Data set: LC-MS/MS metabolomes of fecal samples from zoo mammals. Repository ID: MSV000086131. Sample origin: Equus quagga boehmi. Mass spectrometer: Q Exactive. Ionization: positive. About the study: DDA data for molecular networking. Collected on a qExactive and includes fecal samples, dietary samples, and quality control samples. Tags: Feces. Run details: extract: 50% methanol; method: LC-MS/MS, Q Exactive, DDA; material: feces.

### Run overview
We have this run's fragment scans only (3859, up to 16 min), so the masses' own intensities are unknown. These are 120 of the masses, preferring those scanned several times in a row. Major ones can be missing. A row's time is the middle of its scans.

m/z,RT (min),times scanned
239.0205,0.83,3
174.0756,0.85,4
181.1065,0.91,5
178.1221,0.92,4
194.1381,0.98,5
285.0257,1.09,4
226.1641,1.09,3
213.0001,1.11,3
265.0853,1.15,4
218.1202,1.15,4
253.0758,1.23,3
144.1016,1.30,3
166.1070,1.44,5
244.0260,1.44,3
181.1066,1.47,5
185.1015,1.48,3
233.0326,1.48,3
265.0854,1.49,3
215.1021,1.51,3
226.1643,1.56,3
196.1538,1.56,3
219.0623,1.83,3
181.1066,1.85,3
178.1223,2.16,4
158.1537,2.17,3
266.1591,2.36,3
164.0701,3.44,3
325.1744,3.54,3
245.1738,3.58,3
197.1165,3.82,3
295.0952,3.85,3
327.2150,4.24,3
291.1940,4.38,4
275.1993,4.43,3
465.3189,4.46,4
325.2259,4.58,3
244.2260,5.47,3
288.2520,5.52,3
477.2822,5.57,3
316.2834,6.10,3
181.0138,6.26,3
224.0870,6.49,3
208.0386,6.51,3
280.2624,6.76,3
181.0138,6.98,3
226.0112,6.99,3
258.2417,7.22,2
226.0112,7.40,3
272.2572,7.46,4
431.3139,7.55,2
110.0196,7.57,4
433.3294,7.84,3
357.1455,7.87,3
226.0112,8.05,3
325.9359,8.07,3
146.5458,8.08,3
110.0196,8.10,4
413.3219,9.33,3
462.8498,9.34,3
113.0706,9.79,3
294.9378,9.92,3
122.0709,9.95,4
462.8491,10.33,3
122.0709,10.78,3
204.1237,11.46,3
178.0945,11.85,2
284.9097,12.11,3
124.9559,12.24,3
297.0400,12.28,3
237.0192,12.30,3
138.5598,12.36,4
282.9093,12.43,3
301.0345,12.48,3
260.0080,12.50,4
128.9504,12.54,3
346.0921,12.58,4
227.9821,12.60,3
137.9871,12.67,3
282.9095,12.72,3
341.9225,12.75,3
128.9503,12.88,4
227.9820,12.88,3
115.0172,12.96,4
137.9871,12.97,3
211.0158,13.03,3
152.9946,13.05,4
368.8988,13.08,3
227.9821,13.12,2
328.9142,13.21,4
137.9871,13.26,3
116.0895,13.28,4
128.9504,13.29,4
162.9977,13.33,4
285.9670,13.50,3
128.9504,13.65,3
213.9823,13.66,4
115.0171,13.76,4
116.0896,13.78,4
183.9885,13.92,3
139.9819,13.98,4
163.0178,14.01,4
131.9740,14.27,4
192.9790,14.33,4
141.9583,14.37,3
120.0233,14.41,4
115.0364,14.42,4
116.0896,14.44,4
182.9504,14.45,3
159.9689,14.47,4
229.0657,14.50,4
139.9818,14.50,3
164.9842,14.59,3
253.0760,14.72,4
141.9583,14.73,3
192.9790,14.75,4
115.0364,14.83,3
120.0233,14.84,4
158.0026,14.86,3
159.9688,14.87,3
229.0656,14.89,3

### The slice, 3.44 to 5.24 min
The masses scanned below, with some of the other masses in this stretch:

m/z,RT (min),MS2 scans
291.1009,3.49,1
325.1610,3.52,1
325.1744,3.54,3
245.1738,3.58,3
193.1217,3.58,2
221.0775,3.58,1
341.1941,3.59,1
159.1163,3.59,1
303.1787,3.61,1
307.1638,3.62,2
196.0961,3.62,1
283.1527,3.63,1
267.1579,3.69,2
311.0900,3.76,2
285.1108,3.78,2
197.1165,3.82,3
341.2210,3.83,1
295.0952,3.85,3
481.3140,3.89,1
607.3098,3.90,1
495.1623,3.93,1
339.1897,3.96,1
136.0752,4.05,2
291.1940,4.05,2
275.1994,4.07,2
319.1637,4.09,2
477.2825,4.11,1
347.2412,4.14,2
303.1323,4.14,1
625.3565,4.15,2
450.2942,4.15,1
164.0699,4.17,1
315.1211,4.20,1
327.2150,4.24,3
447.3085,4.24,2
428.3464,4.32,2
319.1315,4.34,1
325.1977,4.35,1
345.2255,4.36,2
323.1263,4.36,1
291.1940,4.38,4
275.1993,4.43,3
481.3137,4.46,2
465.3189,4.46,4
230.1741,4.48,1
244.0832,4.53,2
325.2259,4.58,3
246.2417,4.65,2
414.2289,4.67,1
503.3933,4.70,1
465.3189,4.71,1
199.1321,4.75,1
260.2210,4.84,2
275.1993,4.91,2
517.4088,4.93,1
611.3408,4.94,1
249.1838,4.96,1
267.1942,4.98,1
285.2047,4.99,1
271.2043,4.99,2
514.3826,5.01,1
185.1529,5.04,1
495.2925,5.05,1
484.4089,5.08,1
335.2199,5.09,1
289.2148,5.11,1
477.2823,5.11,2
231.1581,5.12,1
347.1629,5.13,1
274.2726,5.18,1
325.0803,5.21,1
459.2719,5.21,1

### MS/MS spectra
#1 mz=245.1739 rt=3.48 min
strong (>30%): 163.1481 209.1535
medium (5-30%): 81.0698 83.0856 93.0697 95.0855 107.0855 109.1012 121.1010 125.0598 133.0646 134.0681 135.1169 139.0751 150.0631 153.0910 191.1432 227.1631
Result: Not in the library, but it fragments like 3-hydroxylauric acid (CCCCCCCCCC(O)CC(=O)O) offset by +27.9949 = +CO. So [M+H]+ of C13H24O4. The link is tentative.
Peak formulas, by exact mass: 81.0698: C6H9+ loss of C7H16O4 | 83.0856: C6H11+ loss of C7H14O4 | 93.0697: C7H9+ | 95.0855: C7H11+ loss of C6H14O4 | 107.0855: C8H11+ | 109.1012: C8H13+ loss of C5H12O4 | 121.1010: C9H13+ | 125.0598: C7H9O2+ | 133.0646: C9H9O+ | 135.1169: C10H15+ | 163.1481: C12H19+ | 191.1432: C13H19O+ loss of 3 H2O | 209.1535: C13H21O2+ loss of 2 H2O | 227.1631: C13H23O3+ loss of H2O

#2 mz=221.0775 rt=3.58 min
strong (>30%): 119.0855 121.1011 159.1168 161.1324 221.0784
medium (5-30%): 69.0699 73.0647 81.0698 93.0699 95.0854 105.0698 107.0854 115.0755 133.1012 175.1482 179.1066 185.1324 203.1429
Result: C10H14NaO4+; most likely C10H14O4 as [M+Na]+. No structure assigned.

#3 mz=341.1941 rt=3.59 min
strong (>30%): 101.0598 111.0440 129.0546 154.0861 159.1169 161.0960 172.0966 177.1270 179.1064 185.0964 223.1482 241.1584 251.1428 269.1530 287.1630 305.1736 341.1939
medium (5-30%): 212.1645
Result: Ion formula probably C18H29O6+.
Peak formulas, by exact mass: 101.0598: C5H9O2+ | 111.0440: C6H7O2+ | 129.0546: C6H9O3+ | 159.1169: C12H15+ loss of C6H14O6 | 161.0960: C11H13O+ loss of C7H16O5 | 177.1270: C12H17O+ loss of C6H12O5 | 179.1064: C11H15O2+ loss of C7H14O4 | 185.0964: C13H13O+ | 223.1482: C17H19+ | 241.1584: C17H21O+ | 251.1428: C18H19O+ | 269.1530: C18H21O2+ | 287.1630: C18H23O3+ loss of 3 H2O | 305.1736: C18H25O4+ loss of 2 H2O | 341.1939: precursor

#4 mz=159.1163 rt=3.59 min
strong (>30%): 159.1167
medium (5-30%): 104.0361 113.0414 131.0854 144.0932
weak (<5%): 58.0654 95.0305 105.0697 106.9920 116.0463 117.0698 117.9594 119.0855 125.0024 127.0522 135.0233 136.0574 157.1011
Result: Composition C12H15+; not identified further. Possibly formed in the source.

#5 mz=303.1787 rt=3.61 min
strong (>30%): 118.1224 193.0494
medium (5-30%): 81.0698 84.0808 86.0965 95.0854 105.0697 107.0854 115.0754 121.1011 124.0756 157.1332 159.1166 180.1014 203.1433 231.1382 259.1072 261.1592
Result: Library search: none. No confident formula. By mass alone: 159.1166 C12H15+, 157.1332 C8H17N2O+, 124.0756 C7H10NO+, 121.1011 C9H13+, 118.1224 C6H16NO+, 115.0754 C6H11O2+, 107.0854 C8H11+, 105.0697 C8H9+, 95.0854 C7H11+, 86.0965 C5H12N+, 84.0808 C5H10N+, 81.0698 C6H9+. Possible markers: 86.0965 (leucine or isoleucine immonium), 84.0808 (lysine or pipecolate immonium).

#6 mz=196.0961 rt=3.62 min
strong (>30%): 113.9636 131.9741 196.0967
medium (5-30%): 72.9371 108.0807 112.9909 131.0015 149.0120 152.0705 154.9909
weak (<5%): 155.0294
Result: Ion formula probably C10H14NO3+. This ion alone may not settle the call. Much of the strong signal is not assigned to this ion.

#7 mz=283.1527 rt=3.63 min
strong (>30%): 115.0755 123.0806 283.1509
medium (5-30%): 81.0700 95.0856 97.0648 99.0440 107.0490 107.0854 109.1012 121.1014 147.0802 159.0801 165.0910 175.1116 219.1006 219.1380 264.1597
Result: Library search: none. Formula candidates: C15H23O5+, score 0.76. If C15H23O5+: peaks explained: 219.1380 C14H19O2+, 219.1006 C13H15O3+, 175.1116 C12H15O+, 165.0910 C10H13O2+, 147.0802 C10H11O+, 123.0806 C8H11O+, 121.1014 C9H13+, 115.0755 C6H11O2+, 109.1012 C8H13+, 107.0854 C8H11+, 107.0490 C7H7O+, 99.0440 C5H7O2+, 97.0648 C6H9O+, 95.0856 C7H11+, 81.0700 C6H9+. Mass differences fit CH2O2 + H2O to 219.1380, C6H10O5 to 121.1014.

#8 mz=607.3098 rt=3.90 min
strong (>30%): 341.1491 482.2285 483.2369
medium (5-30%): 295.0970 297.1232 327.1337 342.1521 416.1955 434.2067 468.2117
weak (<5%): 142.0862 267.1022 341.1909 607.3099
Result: C33H43N4O7+; most likely C33H42N4O7 as [M+H]+. No structure assigned. Class: Tetrapyrroles and derivatives. A better scan would help confirm this.
Peak formulas, by exact mass: 142.0862: C7H12NO2+ | 267.1022: C17H15O3+ | 297.1232: C17H17N2O3+ | 327.1337: C18H19N2O4+ | 341.1491: C19H21N2O4+ | 416.1955: C25H26N3O3+ loss of C8H17NO4 | 434.2067: C25H28N3O4+ loss of C8H15NO3 | 468.2117: C25H30N3O6+ loss of C8H13NO | 482.2285: C26H32N3O6+ loss of C7H11NO | 483.2369: C28H35O7+ loss of C5H8N4 | 607.3099: precursor

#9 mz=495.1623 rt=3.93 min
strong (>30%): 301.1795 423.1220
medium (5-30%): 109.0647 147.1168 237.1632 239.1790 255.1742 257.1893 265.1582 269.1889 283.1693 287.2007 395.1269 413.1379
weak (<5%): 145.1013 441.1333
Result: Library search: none. Formula candidates: C27H27O9+, score 0.66. If C27H27O9+: fragment formulas: 441.1333 C27H21O6+, 423.1220 C27H19O5+, 413.1379 C26H21O5+, 395.1269 C26H19O4+, 283.1693 C19H23O2+, 265.1582 C19H21O+, 237.1632 C18H21+, 147.1168 C11H15+, 109.0647 C7H9O+.

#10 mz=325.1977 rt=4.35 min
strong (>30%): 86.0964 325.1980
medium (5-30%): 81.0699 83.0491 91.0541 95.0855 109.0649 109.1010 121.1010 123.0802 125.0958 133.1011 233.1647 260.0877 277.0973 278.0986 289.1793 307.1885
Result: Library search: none. No confident formula. Mass differences fit H2O to 307.1885. By mass alone: 133.1011 C10H13+, 125.0958 C8H13O+, 123.0802 C8H11O+, 121.1010 C9H13+, 109.1010 C8H13+, 109.0649 C7H9O+, 95.0855 C7H11+, 91.0541 C7H7+, 86.0964 C5H12N+, 83.0491 C5H7O+, 81.0699 C6H9+. Possible markers: 91.0541 (benzyl or tropylium), 86.0964 (leucine or isoleucine immonium).

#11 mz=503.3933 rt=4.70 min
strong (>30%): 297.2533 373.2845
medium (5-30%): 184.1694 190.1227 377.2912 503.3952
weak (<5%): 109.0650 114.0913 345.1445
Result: Ion formula probably C29H51N4O3+.
Peak formulas, by exact mass: 184.1694: C11H22NO+ | 190.1227: C12H16NO+ | 297.2533: C17H33N2O2+ | 373.2845: C23H37N2O2+ loss of C6H14N2O | 377.2912: C21H37N4O2+ loss of C8H14O | 503.3952: precursor

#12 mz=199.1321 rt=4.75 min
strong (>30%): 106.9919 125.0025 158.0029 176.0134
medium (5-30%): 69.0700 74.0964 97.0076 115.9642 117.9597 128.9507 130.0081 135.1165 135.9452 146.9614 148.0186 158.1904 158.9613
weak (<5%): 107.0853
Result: Composition C11H19O3+; not identified further. A better scan would help confirm this. Much of the strong signal is not assigned to this ion.

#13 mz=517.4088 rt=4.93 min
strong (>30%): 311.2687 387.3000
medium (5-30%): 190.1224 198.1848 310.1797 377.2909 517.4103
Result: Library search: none. Formula candidates: C30H53N4O3+, score 0.24.

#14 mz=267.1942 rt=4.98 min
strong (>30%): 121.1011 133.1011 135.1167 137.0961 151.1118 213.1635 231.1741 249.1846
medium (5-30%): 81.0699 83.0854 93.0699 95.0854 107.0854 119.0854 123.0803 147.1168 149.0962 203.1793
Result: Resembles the [M+H-2H2O]+ spectrum of FA 18:2;O3 (m/z 293.2111); the precursor differs by -C2H2. Ion formula C16H27O3+. The link is tentative.
Peak formulas, by exact mass: 81.0699: C6H9+ loss of C10H18O3 | 83.0854: C6H11+ loss of C10H16O3 | 93.0699: C7H9+ loss of C9H18O3 | 95.0854: C7H11+ loss of C9H16O3 | 107.0854: C8H11+ loss of C8H16O3 | 119.0854: C9H11+ loss of C7H16O3 | 121.1011: C9H13+ loss of C7H14O3 | 123.0803: C8H11O+ loss of C8H16O2 | 133.1011: C10H13+ loss of C6H14O3 | 135.1167: C10H15+ loss of C6H12O3 | 137.0961: C9H13O+ loss of C7H14O2 | 147.1168: C11H15+ loss of C5H12O3 | 149.0962: C10H13O+ loss of C6H14O2 | 151.1118: C10H15O+ loss of C6H12O2 | 203.1793: C15H23+ loss of CH2O2 + H2O | 213.1635: C16H21+ loss of 3 H2O | 231.1741: C16H23O+ loss of 2 H2O | 249.1846: C16H25O2+ loss of H2O

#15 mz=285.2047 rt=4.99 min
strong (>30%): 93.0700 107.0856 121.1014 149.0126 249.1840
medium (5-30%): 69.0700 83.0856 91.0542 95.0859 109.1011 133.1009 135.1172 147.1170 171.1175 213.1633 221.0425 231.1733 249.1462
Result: Composition C16H29O4+; not identified further.
Peak formulas, by exact mass: 69.0700: C5H9+ | 83.0856: C6H11+ | 91.0542: C7H7+ | 93.0700: C7H9+ loss of C9H20O4 | 95.0859: C7H11+ loss of C9H18O4 | 107.0856: C8H11+ loss of C8H18O4 | 109.1011: C8H13+ loss of C8H16O4 | 121.1014: C9H13+ loss of C7H16O4 | 133.1009: C10H13+ | 135.1172: C10H15+ loss of C6H14O4 | 147.1170: C11H15+ | 171.1175: C13H15+ | 213.1633: C16H21+ | 231.1733: C16H23O+ loss of 3 H2O | 249.1840: C16H25O2+ loss of 2 H2O

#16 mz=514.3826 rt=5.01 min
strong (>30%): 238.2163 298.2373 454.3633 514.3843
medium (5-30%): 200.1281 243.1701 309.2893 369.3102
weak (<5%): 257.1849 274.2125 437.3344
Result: C27H52N3O6+; most likely C27H51N3O6 as [M+H]+. No structure assigned.
Peak formulas, by exact mass: 200.1281: C10H18NO3+ | 238.2163: C15H28NO+ | 243.1701: C12H23N2O3+ | 257.1849: C13H25N2O3+ | 298.2373: C17H32NO3+ | 309.2893: C19H37N2O+ | 369.3102: C21H41N2O3+ loss of C6H11NO3 | 454.3633: C25H48N3O4+ loss of C2H4O2 | 514.3843: precursor

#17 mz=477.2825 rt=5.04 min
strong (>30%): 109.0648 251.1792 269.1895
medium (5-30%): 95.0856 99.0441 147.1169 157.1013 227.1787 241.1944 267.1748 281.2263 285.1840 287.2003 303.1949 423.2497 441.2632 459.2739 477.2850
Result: Composition C27H41O7+; not identified further.
Peak formulas, by exact mass: 95.0856: C7H11+ | 99.0441: C5H7O2+ | 109.0648: C7H9O+ | 147.1169: C11H15+ | 157.1013: C12H13+ | 227.1787: C17H23+ | 241.1944: C18H25+ | 251.1792: C19H23+ | 267.1748: C19H23O+ | 269.1895: C19H25O+ | 281.2263: C21H29+ loss of C6H12O7 | 285.1840: C19H25O2+ loss of C8H16O5 | 287.2003: C19H27O2+ loss of C8H14O5 | 303.1949: C19H27O3+ loss of C8H14O4 | 441.2632: C27H37O5+ loss of 2 H2O | 459.2739: C27H39O6+ loss of H2O | 477.2850: precursor

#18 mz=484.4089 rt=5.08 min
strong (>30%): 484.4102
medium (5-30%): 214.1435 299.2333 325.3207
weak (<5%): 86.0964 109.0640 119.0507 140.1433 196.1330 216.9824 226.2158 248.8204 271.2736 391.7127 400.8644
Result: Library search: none. Formula candidates: C27H54N3O4+, score 0.29. By mass alone: 140.1433 C9H18N+, 86.0964 C5H12N+.

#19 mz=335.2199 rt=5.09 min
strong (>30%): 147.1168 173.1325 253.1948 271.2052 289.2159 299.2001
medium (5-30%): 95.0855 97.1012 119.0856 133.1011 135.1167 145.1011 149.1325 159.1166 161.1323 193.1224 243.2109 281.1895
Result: C20H31O4+; most likely C20H30O4 as [M+H]+. No structure assigned.
Possible structures for C20H30O4 [M+H]+ (probability): Agathic acid, C=C1CCC2C(C)(C(=O)O)CCCC2(C)C1CCC(C)=CC(=O)O: 0.14 | C=CC1(C)CC(O)C2(CCC3C(C)(C(=O)O)CCCC3(C)C2=O)C1: 0.11 | CC1(C(=O)O)CCCC2(C)C3CCC4CC3(CCC12)CC4C(=O)O: 0.07 | other: 0.68
Peak formulas, by exact mass: 95.0855: C7H11+ | 97.1012: C7H13+ | 119.0856: C9H11+ | 133.1011: C10H13+ | 135.1167: C10H15+ | 145.1011: C11H13+ loss of C9H18O4 | 147.1168: C11H15+ loss of C9H16O4 | 149.1325: C11H17+ loss of C9H14O4 | 159.1166: C12H15+ loss of C8H16O4 | 161.1323: C12H17+ loss of C8H14O4 | 173.1325: C13H17+ loss of C7H14O4 | 193.1224: C12H17O2+ loss of C8H14O2 | 243.2109: C18H27+ loss of C2H4O4 | 253.1948: C19H25+ | 271.2052: C19H27O+ loss of CH2O2 + H2O | 281.1895: C20H25O+ loss of 3 H2O | 289.2159: C19H29O2+ loss of CH2O2 | 299.2001: C20H27O2+ loss of 2 H2O

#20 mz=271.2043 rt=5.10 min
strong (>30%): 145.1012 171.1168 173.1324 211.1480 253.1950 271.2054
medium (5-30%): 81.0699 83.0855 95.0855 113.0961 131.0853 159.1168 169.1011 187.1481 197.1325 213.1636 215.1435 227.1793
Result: Composition C19H27O+; not identified further.
Peak formulas, by exact mass: 81.0699: C6H9+ loss of C13H18O | 83.0855: C6H11+ loss of C13H16O | 95.0855: C7H11+ loss of C12H16O | 113.0961: C7H13O+ loss of C12H14 | 131.0853: C10H11+ loss of C9H16O | 145.1012: C11H13+ loss of C8H14O | 159.1168: C12H15+ loss of C7H12O | 169.1011: C13H13+ loss of C6H14O | 171.1168: C13H15+ loss of C6H12O | 173.1324: C13H17+ loss of C6H10O | 187.1481: C14H19+ loss of C5H8O | 197.1325: C15H17+ loss of C4H10O | 211.1480: C16H19+ loss of C3H8O | 213.1636: C16H21+ loss of C3H6O | 215.1435: C15H19O+ loss of C4H8 | 227.1793: C17H23+ loss of C2H4O | 253.1950: C19H25+ loss of H2O | 271.2054: precursor

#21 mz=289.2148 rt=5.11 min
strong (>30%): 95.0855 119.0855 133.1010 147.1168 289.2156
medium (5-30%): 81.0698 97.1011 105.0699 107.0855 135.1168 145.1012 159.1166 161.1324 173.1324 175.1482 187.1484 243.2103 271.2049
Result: Composition C19H29O2+; not identified further.
Peak formulas, by exact mass: 81.0698: C6H9+ | 95.0855: C7H11+ loss of C12H18O2 | 97.1011: C7H13+ loss of C12H16O2 | 105.0699: C8H9+ loss of C11H20O2 | 107.0855: C8H11+ loss of C11H18O2 | 119.0855: C9H11+ loss of C10H18O2 | 133.1010: C10H13+ loss of C9H16O2 | 135.1168: C10H15+ loss of C9H14O2 | 145.1012: C11H13+ loss of C8H16O2 | 147.1168: C11H15+ loss of C8H14O2 | 159.1166: C12H15+ loss of C7H14O2 | 161.1324: C12H17+ loss of C7H12O2 | 173.1324: C13H17+ loss of C6H12O2 | 175.1482: C13H19+ loss of C6H10O2 | 187.1484: C14H19+ loss of C5H10O2 | 243.2103: C18H27+ loss of CH2O2 | 271.2049: C19H27O+ loss of H2O | 289.2156: precursor

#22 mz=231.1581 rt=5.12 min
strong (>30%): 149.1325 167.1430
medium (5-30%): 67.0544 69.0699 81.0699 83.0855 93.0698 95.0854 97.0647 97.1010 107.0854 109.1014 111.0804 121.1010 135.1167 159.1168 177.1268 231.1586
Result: C12H23O4+; most likely C12H22O4 as [M+H]+. No structure assigned. Class: Fatty Acyls.
Possible structures for C12H22O4 [M+H]+ (probability): Dodecanedioic acid, O=C(O)CCCCCCCCCCC(=O)O: 0.39 | other: 0.61
Peak formulas, by exact mass: 67.0544: C5H7+ loss of C7H16O4 | 69.0699: C5H9+ loss of C7H14O4 | 81.0699: C6H9+ loss of C6H14O4 | 83.0855: C6H11+ loss of C6H12O4 | 93.0698: C7H9+ | 95.0854: C7H11+ loss of C5H12O4 | 97.0647: C6H9O+ loss of C6H14O3 | 97.1010: C7H13+ loss of C5H10O4 | 107.0854: C8H11+ | 109.1014: C8H13+ loss of C4H10O4 | 111.0804: C7H11O+ loss of C5H12O3 | 121.1010: C9H13+ | 135.1167: C10H15+ | 149.1325: C11H17+ | 159.1168: C12H15+ | 167.1430: C11H19O+ loss of CH2O2 + H2O | 177.1268: C12H17O+ loss of 3 H2O | 231.1586: precursor

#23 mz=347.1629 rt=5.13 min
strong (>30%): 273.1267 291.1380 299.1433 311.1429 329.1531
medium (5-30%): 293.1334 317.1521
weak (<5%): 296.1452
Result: Level 4: C23H23O3+.
Peak formulas, by exact mass: 273.1267: C20H17O+ loss of C3H6O2 | 291.1380: C20H19O2+ loss of C3H4O | 293.1334: C23H17+ loss of 3 H2O | 299.1433: C22H19O+ loss of CH4O2 | 311.1429: C23H19O+ loss of 2 H2O | 317.1521: C22H21O2+ loss of CH2O | 329.1531: C23H21O2+ loss of H2O

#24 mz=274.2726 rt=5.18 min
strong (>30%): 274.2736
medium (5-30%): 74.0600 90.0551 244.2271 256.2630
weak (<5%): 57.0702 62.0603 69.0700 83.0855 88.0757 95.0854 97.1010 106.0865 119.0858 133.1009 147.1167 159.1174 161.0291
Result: C16H36NO2+; most likely C16H35NO2 as [M+H]+. No structure assigned. Class: Organonitrogen compounds.
Peak formulas, by exact mass: 57.0702: C4H9+ | 62.0603: C2H8NO+ | 69.0700: C5H9+ | 74.0600: C3H8NO+ | 83.0855: C6H11+ | 88.0757: C4H10NO+ loss of C12H26O | 90.0551: C3H8NO2+ loss of C13H28 | 95.0854: C7H11+ | 97.1010: C7H13+ | 106.0865: C4H12NO2+ loss of C12H24 | 244.2271: C14H30NO2+ loss of C2H6 | 256.2630: C16H34NO+ loss of H2O | 274.2736: precursor

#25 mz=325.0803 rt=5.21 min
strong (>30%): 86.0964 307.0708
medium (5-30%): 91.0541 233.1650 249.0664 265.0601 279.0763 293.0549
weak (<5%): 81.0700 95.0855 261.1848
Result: Ion formula probably C17H13N2O5+.
Peak formulas, by exact mass: 91.0541: C7H7+ | 249.0664: C15H9N2O2+ loss of C2H4O3 | 265.0601: C15H9N2O3+ loss of C2H4O2 | 279.0763: C16H11N2O3+ loss of CH2O2 | 293.0549: C16H9N2O4+ loss of CH4O | 307.0708: C17H11N2O4+ loss of H2O

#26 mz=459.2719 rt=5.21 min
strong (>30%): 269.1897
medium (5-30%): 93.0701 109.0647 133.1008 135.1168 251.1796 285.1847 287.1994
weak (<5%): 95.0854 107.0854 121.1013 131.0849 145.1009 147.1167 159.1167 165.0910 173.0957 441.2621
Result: Composition C27H39O6+; not identified further. Class: Steroids and steroid derivatives.
Peak formulas, by exact mass: 93.0701: C7H9+ | 95.0854: C7H11+ | 107.0854: C8H11+ | 109.0647: C7H9O+ | 121.1013: C9H13+ | 133.1008: C10H13+ | 135.1168: C10H15+ | 147.1167: C11H15+ | 165.0910: C10H13O2+ | 173.0957: C12H13O+ | 251.1796: C19H23+ | 269.1897: C19H25O+ loss of C8H14O5 | 285.1847: C19H25O2+ loss of C8H14O4 | 287.1994: C19H27O2+ loss of C8H12O4 | 441.2621: C27H37O5+ loss of H2O

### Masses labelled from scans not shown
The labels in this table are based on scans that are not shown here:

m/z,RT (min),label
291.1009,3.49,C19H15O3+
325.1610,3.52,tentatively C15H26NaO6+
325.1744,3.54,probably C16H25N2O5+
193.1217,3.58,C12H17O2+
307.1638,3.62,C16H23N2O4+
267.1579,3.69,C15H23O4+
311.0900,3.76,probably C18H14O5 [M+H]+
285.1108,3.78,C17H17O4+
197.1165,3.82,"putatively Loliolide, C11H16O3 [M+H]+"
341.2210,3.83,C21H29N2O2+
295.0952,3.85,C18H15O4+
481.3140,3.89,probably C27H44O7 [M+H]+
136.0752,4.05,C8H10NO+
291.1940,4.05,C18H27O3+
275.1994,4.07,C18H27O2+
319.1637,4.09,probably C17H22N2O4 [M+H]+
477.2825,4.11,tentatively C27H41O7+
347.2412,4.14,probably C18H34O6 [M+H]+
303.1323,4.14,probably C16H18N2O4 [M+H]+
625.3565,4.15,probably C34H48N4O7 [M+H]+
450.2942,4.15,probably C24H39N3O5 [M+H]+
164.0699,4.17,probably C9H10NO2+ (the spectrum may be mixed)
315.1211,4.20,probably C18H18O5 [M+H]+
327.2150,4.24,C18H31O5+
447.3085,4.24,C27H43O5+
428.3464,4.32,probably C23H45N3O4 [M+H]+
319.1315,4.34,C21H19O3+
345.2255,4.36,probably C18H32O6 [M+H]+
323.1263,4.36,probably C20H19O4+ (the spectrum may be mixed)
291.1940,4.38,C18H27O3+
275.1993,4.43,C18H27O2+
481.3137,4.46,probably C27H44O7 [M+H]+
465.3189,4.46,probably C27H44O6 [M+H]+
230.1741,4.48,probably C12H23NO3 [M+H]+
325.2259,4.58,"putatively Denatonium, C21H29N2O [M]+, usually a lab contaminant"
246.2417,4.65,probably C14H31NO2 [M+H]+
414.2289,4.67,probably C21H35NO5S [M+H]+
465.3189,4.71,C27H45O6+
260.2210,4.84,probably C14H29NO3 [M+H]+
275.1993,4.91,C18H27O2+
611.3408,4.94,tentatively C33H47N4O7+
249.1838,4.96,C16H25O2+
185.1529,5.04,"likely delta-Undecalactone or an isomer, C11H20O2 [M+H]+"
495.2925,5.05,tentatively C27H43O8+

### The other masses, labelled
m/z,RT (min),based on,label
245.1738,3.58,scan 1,probably C13H24O4 [M+H]+
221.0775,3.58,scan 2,probably C10H14O4 [M+Na]+
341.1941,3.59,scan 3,tentatively C18H29O6+
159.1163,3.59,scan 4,probably C12H15+
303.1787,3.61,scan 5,not assigned
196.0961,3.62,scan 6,tentatively C10H14NO3+ (the spectrum may be mixed)
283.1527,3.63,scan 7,not assigned
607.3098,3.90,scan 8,probably C33H42N4O7 [M+H]+
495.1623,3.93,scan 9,not assigned
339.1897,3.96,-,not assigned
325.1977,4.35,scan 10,not assigned
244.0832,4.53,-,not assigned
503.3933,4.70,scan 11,tentatively C29H51N4O3+
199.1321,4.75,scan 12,probably C11H19O3+ (the spectrum may be mixed)
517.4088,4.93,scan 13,not assigned
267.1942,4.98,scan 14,C16H27O3+
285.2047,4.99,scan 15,C16H29O4+
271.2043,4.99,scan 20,C19H27O+
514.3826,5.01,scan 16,probably C27H51N3O6 [M+H]+
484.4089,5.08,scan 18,not assigned
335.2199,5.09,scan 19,probably C20H30O4 [M+H]+
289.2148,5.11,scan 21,C19H29O2+
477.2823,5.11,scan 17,C27H41O7+
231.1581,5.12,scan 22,probably C12H22O4 [M+H]+
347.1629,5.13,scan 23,C23H23O3+
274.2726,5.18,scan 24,probably C16H35NO2 [M+H]+
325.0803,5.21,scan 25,tentatively C17H13N2O5+
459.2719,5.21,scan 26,C27H39O6+